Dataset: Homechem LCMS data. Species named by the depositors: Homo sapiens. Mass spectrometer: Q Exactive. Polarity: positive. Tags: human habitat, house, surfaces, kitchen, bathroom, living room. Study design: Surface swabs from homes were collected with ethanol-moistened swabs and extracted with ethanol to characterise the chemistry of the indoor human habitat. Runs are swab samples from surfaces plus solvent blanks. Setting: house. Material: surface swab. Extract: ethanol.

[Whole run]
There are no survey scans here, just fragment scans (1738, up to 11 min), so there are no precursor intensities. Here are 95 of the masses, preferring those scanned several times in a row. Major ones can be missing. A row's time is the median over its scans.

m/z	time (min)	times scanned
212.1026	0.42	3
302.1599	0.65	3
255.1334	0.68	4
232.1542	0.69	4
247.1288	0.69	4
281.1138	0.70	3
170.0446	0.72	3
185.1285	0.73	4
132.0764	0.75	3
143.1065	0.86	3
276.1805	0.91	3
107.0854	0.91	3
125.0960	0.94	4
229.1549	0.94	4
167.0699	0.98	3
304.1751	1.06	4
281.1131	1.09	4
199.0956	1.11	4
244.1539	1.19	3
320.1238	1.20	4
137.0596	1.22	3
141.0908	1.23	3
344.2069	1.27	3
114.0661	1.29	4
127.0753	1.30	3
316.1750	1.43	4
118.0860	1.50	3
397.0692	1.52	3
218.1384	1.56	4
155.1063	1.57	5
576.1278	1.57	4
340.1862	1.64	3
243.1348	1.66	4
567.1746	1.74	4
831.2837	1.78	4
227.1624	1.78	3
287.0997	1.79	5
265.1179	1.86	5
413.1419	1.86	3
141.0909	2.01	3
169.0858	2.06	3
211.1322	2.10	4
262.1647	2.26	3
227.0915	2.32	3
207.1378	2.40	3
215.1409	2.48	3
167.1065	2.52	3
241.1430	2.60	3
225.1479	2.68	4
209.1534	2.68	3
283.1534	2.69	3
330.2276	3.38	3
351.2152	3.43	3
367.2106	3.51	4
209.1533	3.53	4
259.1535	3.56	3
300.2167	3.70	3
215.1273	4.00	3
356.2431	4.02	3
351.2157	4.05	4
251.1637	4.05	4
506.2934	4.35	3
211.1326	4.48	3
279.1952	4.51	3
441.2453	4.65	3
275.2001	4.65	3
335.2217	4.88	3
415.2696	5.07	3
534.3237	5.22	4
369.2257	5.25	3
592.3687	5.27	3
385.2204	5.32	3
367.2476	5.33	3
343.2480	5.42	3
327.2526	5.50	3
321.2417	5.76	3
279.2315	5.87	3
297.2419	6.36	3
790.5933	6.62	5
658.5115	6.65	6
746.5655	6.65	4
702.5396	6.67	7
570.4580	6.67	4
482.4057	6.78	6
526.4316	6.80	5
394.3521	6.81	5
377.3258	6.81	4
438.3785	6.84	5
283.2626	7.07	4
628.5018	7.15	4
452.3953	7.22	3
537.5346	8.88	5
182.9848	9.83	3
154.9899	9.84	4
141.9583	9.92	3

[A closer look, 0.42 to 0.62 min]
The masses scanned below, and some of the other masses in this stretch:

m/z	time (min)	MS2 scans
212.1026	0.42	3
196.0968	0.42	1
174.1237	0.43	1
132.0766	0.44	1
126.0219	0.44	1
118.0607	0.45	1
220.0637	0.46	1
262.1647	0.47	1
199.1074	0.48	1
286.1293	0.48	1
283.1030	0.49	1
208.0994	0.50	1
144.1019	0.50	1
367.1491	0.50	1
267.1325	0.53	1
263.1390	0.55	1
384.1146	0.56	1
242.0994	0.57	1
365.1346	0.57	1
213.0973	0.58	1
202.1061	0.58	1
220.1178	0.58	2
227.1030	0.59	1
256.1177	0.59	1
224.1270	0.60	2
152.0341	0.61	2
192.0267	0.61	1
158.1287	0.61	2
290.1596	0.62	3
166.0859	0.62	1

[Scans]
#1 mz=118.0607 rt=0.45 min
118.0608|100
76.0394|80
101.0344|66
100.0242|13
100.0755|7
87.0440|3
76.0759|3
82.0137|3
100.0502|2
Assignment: Likely formula C3H7N3O2 ([M+H]+, ion C3H8N3O2+). (p = 0.96).
Ranked candidates for C3H7N3O2 [M+H]+:
  15% Glycocyamine, NC(N)=NCC(=O)O
  85% not listed
Annotated peaks:
  76.0394 = C2H6NO2+ (CH2N2 lost)
  101.0344 = C3H5N2O2+ (NH3 lost)
  118.0608 = C3H8N3O2+ precursor

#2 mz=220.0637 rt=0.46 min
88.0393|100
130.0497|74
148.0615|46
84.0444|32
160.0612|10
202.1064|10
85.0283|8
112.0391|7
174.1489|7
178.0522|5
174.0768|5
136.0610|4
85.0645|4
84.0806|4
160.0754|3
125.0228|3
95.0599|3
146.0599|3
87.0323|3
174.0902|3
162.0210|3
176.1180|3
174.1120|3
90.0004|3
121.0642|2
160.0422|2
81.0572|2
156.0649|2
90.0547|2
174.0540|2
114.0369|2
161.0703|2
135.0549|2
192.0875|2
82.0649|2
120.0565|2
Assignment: Likely formula C8H13NO4S ([M+H]+, ion C8H14NO4S+). (p = 0.90). Likely class: Carboxylic acids and derivatives.
Ranked candidates for C8H13NO4S [M+H]+:
  10% N-acetylalliin, C=CCS(=O)CC(NC(C)=O)C(=O)O
  10% N-acetyl-S-(1Z)-propenyl-cysteine-sulfoxide, CC=CS(=O)CC(NC(C)=O)C(=O)O
  80% not listed
Annotated peaks:
  84.0444 = C4H6NO+
  85.0283 = C4H5O2+
  88.0393 = C3H6NO2+
  112.0391 = C5H6NO2+
  130.0497 = C5H8NO3+ (C3H6OS lost)
  136.0610 = C4H10NO4+ (C4H4S lost)
  178.0522 = C6H12NO3S+ (C2H2O lost)

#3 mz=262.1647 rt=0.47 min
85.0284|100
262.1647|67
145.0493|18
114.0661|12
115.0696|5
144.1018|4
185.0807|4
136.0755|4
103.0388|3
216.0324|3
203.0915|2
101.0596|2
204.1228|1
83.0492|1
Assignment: CAR 5:0;O, C12H23NO5, [M+H]+; acylcarnitine by its class-specific fragments.
Annotated peaks:
  85.0284 = C4H5O2+
  144.1018 = C7H14NO2+
  145.0493 = C6H9O4+
  262.1647 = C12H24NO5+ precursor

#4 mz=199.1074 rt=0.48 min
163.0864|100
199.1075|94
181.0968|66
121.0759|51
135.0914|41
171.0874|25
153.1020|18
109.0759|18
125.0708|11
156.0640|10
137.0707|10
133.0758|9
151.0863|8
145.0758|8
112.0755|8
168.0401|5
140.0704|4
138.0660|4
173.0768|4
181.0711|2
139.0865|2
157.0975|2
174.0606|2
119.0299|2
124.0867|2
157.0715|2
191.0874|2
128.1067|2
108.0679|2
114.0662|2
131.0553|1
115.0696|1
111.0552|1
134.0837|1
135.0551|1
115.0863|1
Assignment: Likely formula C9H14N2O3 ([M+H]+, ion C9H15N2O3+). (p = 0.96).
Ranked candidates for C9H14N2O3 [M+H]+:
  26% 2-Methyl-3-(2',3',4'-trihydroxybutyl)pyrazine, Cc1nccnc1CC(O)C(O)CO
  13% 4-(6-methylpyrazin-2-yl)butane-1,2,3-triol, Cc1cncc(CC(O)C(O)CO)n1
  61% not listed
Annotated peaks:
  109.0759 = C6H9N2+ (C3H6O3 lost)
  112.0755 = C6H10NO+ (C3H5NO2 lost)
  121.0759 = C7H9N2+ (C2H6O3 lost)
  125.0708 = C6H9N2O+ (C3H6O2 lost)
  133.0758 = C8H9N2+
  137.0707 = C7H9N2O+ (C2H6O2 lost)
  140.0704 = C7H10NO2+ (C2H5NO lost)
  145.0758 = C9H9N2+ (3 H2O lost)
  151.0863 = C8H11N2O+ (CH4O2 lost)
  153.1020 = C8H13N2O+ (CH2O2 lost)
  163.0864 = C9H11N2O+ (2 H2O lost)
  181.0968 = C9H13N2O2+ (H2O lost)
  199.1075 = C9H15N2O3+ precursor

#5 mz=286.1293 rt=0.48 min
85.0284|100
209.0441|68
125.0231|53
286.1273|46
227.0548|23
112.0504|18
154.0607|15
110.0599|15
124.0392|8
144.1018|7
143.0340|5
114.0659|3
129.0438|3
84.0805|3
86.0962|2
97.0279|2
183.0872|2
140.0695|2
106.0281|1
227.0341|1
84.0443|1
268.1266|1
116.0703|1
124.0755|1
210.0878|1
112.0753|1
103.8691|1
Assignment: Likely formula C13H19NO6 ([M+H]+, ion C13H20NO6+). (p = 0.87).
Ranked candidates for C13H19NO6 [M+H]+:
  51% 5-hydroxymethyl-2-furoylcarnitine, C[N+](C)(C)CC(CC(=O)[O-])OC(=O)c1ccc(CO)o1
  6% C=C(C(=C)C(=O)OC(CC(=O)[O-])C[N+](C)(C)C)C(=O)O
  43% not listed
Annotated peaks:
  85.0284 = C4H5O2+
  110.0599 = C6H8NO+
  124.0392 = C6H6NO2+
  125.0231 = C6H5O3+
  143.0340 = C6H7O4+
  144.1018 = C7H14NO2+
  209.0441 = C10H9O5+
  227.0548 = C10H11O6+ (C3H9N lost)
  286.1273 = C13H20NO6+ precursor

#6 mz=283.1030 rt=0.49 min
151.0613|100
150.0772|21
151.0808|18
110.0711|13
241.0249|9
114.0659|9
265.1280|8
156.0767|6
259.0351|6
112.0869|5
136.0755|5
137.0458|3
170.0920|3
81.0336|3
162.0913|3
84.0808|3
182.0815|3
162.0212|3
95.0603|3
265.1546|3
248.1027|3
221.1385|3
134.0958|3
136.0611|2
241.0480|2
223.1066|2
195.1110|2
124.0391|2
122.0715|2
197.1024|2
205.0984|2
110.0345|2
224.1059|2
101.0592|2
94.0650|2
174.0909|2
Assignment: Mass differences fit C5H8O4 to 151.0613. Fragments with one fitting formula: 114.0659 C4H8N3O+, 110.0711 C5H8N3+. Candidate ion formulas, none certain: C11H15N4O5+, score 0.19.

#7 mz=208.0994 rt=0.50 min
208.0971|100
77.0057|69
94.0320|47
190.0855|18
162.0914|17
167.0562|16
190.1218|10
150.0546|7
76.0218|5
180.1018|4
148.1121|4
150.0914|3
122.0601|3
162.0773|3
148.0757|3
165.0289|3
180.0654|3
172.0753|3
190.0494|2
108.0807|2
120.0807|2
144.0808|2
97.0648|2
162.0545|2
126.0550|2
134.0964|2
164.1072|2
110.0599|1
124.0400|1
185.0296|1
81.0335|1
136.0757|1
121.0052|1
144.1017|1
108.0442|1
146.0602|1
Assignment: Candidate ion formulas, none certain: C8H18NO3S+, score 0.55. If right, neutral C8H17NO3S, [M+H]+. Assuming C8H18NO3S+: fragments: 122.0601 C7H8NO+, 94.0320 C2H8NOS+, 77.0057 C2H5OS+, 76.0218 C2H6NS+.

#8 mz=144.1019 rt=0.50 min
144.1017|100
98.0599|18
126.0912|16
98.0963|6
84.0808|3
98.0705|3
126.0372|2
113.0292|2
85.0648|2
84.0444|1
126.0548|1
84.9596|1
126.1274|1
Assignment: The ion is C7H14NO2+. May be an in-source fragment. (p = 1.00).
Annotated peaks:
  84.0444 = C4H6NO+ (C3H8O lost)
  84.0808 = C5H10N+ (C2H4O2 lost)
  85.0648 = C5H9O+ (C2H5NO lost)
  98.0599 = C5H8NO+ (C2H6O lost)
  98.0963 = C6H12N+ (CH2O2 lost)
  126.0912 = C7H12NO+ (H2O lost)
  144.1017 = C7H14NO2+ precursor

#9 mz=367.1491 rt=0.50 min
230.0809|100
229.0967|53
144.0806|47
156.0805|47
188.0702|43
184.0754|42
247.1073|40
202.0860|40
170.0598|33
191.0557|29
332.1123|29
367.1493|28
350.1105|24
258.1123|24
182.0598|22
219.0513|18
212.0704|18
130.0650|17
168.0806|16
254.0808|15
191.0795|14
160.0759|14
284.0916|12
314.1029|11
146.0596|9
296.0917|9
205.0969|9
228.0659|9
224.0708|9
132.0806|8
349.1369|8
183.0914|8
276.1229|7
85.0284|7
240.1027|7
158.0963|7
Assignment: Best formula C17H22N2O7 as [M+H]+; not identified further.
Annotated peaks:
  85.0284 = C4H5O2+
  130.0650 = C9H8N+
  132.0806 = C9H10N+
  144.0806 = C10H10N+
  146.0596 = C9H8NO+
  156.0805 = C11H10N+
  158.0963 = C11H12N+
  160.0759 = C10H10NO+
  168.0806 = C12H10N+
  170.0598 = C11H8NO+
  182.0598 = C12H8NO+
  183.0914 = C12H11N2+
  184.0754 = C12H10NO+
  188.0702 = C11H10NO2+
  191.0557 = C7H11O6+
  202.0860 = C12H12NO2+
  205.0969 = C11H13N2O2+
  219.0513 = C11H9NO4+•
  224.0708 = C14H10NO2+
  229.0967 = C13H13N2O2+
  230.0809 = C13H12NO3+
  240.1027 = C15H14NO2+
  247.1073 = C13H15N2O3+
  254.0808 = C15H12NO3+
  258.1123 = C15H16NO3+
  276.1229 = C15H18NO4+ (C2H5NO3 lost)
  284.0916 = C16H14NO4+
  296.0917 = C17H14NO4+
  314.1029 = C17H16NO5+ (2 H2O + NH3 lost)
  332.1123 = C17H18NO6+ (H2O + NH3 lost)
  367.1493 = C17H23N2O7+ precursor

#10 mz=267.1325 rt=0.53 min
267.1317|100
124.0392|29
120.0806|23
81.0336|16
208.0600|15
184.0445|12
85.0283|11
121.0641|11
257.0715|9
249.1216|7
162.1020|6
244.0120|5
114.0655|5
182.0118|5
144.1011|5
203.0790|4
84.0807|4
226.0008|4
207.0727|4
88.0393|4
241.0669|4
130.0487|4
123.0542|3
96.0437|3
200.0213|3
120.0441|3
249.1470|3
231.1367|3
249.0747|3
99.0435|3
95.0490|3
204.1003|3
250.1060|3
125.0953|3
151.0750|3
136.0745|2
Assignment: Mass differences fit H2O to 249.1216, C3H9N to 208.0600. Candidate ion formulas, none certain: C13H19N2O4+, score 0.55. If right, neutral C13H18N2O4, [M+H]+. Assuming C13H19N2O4+: fragments: 250.1060 C13H16NO4+, 208.0600 C10H10NO4+, 151.0750 C9H11O2+, 144.1011 C7H14NO2+, 130.0487 C5H8NO3+, 124.0392 C6H6NO2+, 123.0542 C6H7N2O+, 121.0641 C8H9O+, 120.0806 C8H10N+, 120.0441 C7H6NO+, 99.0435 C5H7O2+, 96.0437 C5H6NO+, 95.0490 C6H7O+, 88.0393 C3H6NO2+, 85.0283 C4H5O2+, 84.0807 C5H10N+, 81.0336 C5H5O+.

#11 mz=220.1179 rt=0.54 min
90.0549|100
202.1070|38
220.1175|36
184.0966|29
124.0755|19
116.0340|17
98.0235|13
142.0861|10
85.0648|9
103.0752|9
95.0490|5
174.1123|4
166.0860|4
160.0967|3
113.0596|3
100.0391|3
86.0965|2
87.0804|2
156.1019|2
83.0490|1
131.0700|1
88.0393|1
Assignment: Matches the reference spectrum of pantothenic acid. Formula C9H17NO5, ion [M+H]+, structure CC(C)(CO)C(O)C(=O)NCCC(=O)O. Belongs to Organic oxygen compounds > Organooxygen compounds.
Annotated peaks:
  83.0490 = C5H7O+
  85.0648 = C5H9O+
  86.0965 = C5H12N+
  87.0804 = C5H11O+
  90.0549 = C3H8NO2+
  95.0490 = C6H7O+
  98.0235 = C4H4NO2+
  100.0391 = C4H6NO2+
  103.0752 = C5H11O2+
  113.0596 = C6H9O2+
  116.0340 = C4H6NO3+
  124.0755 = C7H10NO+
  131.0700 = C6H11O3+ (C3H7NO2 lost)
  142.0861 = C7H12NO2+ (C2H6O3 lost)
  156.1019 = C8H14NO2+ (CH2O2 + H2O lost)
  160.0967 = C7H14NO3+ (C2H4O2 lost)
  166.0860 = C9H12NO2+ (3 H2O lost)
  174.1123 = C8H16NO3+ (CH2O2 lost)
  184.0966 = C9H14NO3+ (2 H2O lost)
  202.1070 = C9H16NO4+ (H2O lost)
  220.1175 = C9H18NO5+ precursor

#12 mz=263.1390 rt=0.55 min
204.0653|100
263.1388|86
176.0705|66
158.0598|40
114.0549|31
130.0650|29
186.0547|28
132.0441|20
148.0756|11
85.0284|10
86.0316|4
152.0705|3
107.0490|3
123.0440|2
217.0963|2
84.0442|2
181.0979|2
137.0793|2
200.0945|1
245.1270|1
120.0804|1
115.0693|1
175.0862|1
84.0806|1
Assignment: The ion is C14H19N2O3+. (p = 1.00).
Annotated peaks:
  85.0284 = C4H5O2+
  114.0549 = C5H8NO2+
  130.0650 = C9H8N+
  132.0441 = C8H6NO+
  148.0756 = C9H10NO+
  158.0598 = C10H8NO+
  176.0705 = C10H10NO2+ (C4H9NO lost)
  186.0547 = C11H8NO2+
  204.0653 = C11H10NO3+ (C3H9N lost)
  263.1388 = C14H19N2O3+ precursor

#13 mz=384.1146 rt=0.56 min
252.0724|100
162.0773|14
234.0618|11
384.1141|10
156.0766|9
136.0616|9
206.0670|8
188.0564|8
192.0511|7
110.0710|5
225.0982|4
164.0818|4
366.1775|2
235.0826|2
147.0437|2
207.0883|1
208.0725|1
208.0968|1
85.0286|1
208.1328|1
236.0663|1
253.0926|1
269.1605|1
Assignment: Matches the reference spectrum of S-N6-succinyladenosine. Formula C14H17N5O8, ion [M+H]+, structure O=C(O)CC(Nc1ncnc2c1ncn2C1OC(CO)C(O)C1O)C(=O)O. Class: Nucleosides, nucleotides, and analogues / Purine nucleosides.
Annotated peaks:
  85.0286 = C4H5O2+
  136.0616 = C5H6N5+ protonated adenine
  162.0773 = C7H8N5+
  188.0564 = C8H6N5O+
  192.0511 = C7H6N5O2+
  206.0670 = C8H8N5O2+
  234.0618 = C9H8N5O3+
  252.0724 = C9H10N5O4+
  384.1141 = C14H18N5O8+ precursor

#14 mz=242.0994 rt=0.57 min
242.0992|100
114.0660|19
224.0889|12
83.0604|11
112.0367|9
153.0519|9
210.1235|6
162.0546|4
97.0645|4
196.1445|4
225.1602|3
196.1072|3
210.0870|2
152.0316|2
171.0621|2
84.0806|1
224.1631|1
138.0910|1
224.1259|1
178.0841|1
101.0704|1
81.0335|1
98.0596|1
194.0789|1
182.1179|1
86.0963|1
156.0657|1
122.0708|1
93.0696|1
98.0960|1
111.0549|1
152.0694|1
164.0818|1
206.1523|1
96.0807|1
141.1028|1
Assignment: Elutes with scan 11, and together they fit one molecule, C9H17NO5, as [M+H]+ there and [M+Na]+ here. That would make the ion C9H17NNaO5+.

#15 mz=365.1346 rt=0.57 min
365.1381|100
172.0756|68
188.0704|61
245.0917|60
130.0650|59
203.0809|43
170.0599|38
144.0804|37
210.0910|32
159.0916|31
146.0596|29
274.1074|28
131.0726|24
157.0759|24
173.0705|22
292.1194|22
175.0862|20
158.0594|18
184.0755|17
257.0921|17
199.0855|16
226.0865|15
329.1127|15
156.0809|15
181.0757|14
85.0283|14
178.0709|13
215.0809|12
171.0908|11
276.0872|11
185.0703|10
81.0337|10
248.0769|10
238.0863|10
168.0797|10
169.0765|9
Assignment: Mass differences fit 2 H2O to 329.1127, C6H10O5 to 203.0809, C6H12O6 to 185.0703. Fragments with one fitting formula: 171.0908 C11H11N2+, 159.0916 C10H11N2+, 157.0759 C10H9N2+, 156.0809 C11H10N+, 144.0804 C10H10N+, 130.0650 C9H8N+, 85.0283 C4H5O2+, 81.0337 C5H5O+. Often a marker: 159.0916 (tryptophan immonium), 130.0650 (indole methylene); isomers are possible. Candidate ion formulas, none certain: C17H21N2O7+, score 0.25.

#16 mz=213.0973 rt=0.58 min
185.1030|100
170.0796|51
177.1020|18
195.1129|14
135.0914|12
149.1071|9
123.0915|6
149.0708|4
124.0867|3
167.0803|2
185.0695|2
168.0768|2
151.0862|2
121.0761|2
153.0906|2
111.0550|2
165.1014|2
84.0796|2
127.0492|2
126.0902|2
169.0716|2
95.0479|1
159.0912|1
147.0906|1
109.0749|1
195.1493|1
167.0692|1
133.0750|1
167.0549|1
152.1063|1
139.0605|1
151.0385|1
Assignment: Tentatively CN(C=O)c1c(N)n(C)c(=O)n(C)c1=O (C8H12N4O3, [M+H]+). (p = 0.67). Likely class: Diazines.
Ranked candidates for C8H12N4O3 [M+H]+:
  67% CN(C=O)c1c(N)n(C)c(=O)n(C)c1=O
  33% not listed
Annotated peaks:
  123.0915 = C7H11N2+ (CH2N2O3 lost)
  170.0796 = C6H10N4O2+•
  185.1030 = C7H13N4O2+ (CO lost)

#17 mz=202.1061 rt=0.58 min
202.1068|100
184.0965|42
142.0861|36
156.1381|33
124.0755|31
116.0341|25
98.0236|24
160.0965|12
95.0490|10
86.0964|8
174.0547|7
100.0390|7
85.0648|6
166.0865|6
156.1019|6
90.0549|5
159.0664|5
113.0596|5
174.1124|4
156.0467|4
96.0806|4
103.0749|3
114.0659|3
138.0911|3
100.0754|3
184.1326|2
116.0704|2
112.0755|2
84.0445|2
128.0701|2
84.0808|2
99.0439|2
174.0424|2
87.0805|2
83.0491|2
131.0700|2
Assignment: Tentatively pantothenic acid, CC(C)(CO)C(O)C(=O)NCCC(=O)O or a related isomer (C9H17NO5, [M+H-H2O]+). (p = 0.55).
Ranked candidates for C9H17NO5 [M+H-H2O]+:
  21% pantothenic acid, CC(C)(CO)C(O)C(=O)NCCC(=O)O
  79% not listed
Annotated peaks:
  83.0491 = C5H7O+
  84.0445 = C4H6NO+
  84.0808 = C5H10N+
  85.0648 = C5H9O+
  86.0964 = C5H12N+
  87.0805 = C5H11O+
  90.0549 = C3H8NO2+
  95.0490 = C6H7O+
  96.0806 = C6H10N+
  98.0236 = C4H4NO2+
  99.0439 = C5H7O2+
  100.0390 = C4H6NO2+
  100.0754 = C5H10NO+
  103.0749 = C5H11O2+ (C4H5NO2 lost)
  112.0755 = C6H10NO+ (C3H6O3 lost)
  113.0596 = C6H9O2+ (C3H7NO2 lost)
  116.0341 = C4H6NO3+ (C5H10O lost)
  116.0704 = C5H10NO2+ (C4H6O2 lost)
  124.0755 = C7H10NO+ (C2H6O3 lost)
  128.0701 = C6H10NO2+ (C3H6O2 lost)
  138.0911 = C8H12NO+ (CH2O2 + H2O lost)
  142.0861 = C7H12NO2+ (C2H4O2 lost)
  156.1019 = C8H14NO2+ (CH2O2 lost)
  160.0965 = C7H14NO3+ (C2H2O lost)
  166.0865 = C9H12NO2+ (2 H2O lost)
  174.1124 = C8H16NO3+ (CO lost)
  184.0965 = C9H14NO3+ (H2O lost)
  202.1068 = C9H16NO4+ precursor

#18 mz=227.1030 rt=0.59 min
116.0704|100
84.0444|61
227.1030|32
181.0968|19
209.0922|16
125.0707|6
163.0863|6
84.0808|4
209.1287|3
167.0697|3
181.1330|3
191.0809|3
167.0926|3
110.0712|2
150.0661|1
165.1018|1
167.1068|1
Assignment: [M+H]+ of C10H14N2O4. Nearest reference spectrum PyroGlu-Pro, O=C1CCC(C(=O)N2CCCC2C(=O)O)N1; the fit is partial, so an isomer is as likely. Compound class: Organic acids and derivatives > Carboxylic acids and derivatives.
Annotated peaks:
  84.0444 = C4H6NO+
  84.0808 = C5H10N+
  116.0704 = C5H10NO2+
  125.0707 = C6H9N2O+
  181.0968 = C9H13N2O2+ (CH2O2 lost)
  209.0922 = C10H13N2O3+ (H2O lost)
  227.1030 = C10H15N2O4+ precursor

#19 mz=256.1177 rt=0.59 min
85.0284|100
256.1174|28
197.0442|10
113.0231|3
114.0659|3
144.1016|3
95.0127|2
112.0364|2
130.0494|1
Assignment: The ion is C12H18NO5+. (p = 0.99).
Annotated peaks:
  85.0284 = C4H5O2+
  197.0442 = C9H9O5+ (C3H9N lost)
  256.1174 = C12H18NO5+ precursor

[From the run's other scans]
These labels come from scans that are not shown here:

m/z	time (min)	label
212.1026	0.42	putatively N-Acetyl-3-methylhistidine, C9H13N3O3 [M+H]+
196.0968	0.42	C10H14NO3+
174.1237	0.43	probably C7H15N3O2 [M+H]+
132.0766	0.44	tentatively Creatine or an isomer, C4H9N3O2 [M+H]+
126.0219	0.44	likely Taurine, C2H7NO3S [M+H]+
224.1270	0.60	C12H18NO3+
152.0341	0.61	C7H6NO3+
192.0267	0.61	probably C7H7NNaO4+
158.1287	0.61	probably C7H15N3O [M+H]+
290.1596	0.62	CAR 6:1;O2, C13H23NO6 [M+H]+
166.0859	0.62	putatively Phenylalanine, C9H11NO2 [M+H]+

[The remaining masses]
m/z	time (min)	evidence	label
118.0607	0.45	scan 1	probably C3H7N3O2 [M+H]+
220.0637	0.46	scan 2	probably C8H13NO4S [M+H]+
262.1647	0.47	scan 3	CAR 5:0;O, C12H23NO5 [M+H]+
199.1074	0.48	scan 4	probably C9H14N2O3 [M+H]+
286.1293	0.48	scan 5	probably C13H19NO6 [M+H]+
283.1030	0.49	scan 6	not assigned
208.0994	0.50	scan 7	not assigned
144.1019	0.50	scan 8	C7H14NO2+
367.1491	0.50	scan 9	probably C17H22N2O7 [M+H]+
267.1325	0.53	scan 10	not assigned
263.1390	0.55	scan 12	C14H19N2O3+
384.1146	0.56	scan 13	putatively S-N6-succinyladenosine, C14H17N5O8 [M+H]+
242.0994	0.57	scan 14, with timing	probably [M+Na]+ of the molecule that gives 220.1178 (putatively pantothenic acid)
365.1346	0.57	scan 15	not assigned
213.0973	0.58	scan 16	tentatively CN(C=O)c1c(N)n(C)c(=O)n(C)c1=O, C8H12N4O3 [M+H]+
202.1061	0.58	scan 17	tentatively pantothenic acid or an isomer, C9H17NO5 [M+H-H2O]+
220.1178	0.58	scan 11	putatively pantothenic acid, C9H17NO5 [M+H]+
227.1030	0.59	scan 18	tentatively PyroGlu-Pro or an isomer, C10H14N2O4 [M+H]+
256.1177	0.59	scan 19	C12H18NO5+

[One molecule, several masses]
- At 0.58 min, 2 masses probably come from one molecule, putatively pantothenic acid (C9H17NO5): 220.1178 [M+H]+ and 242.0994 [M+Na]+.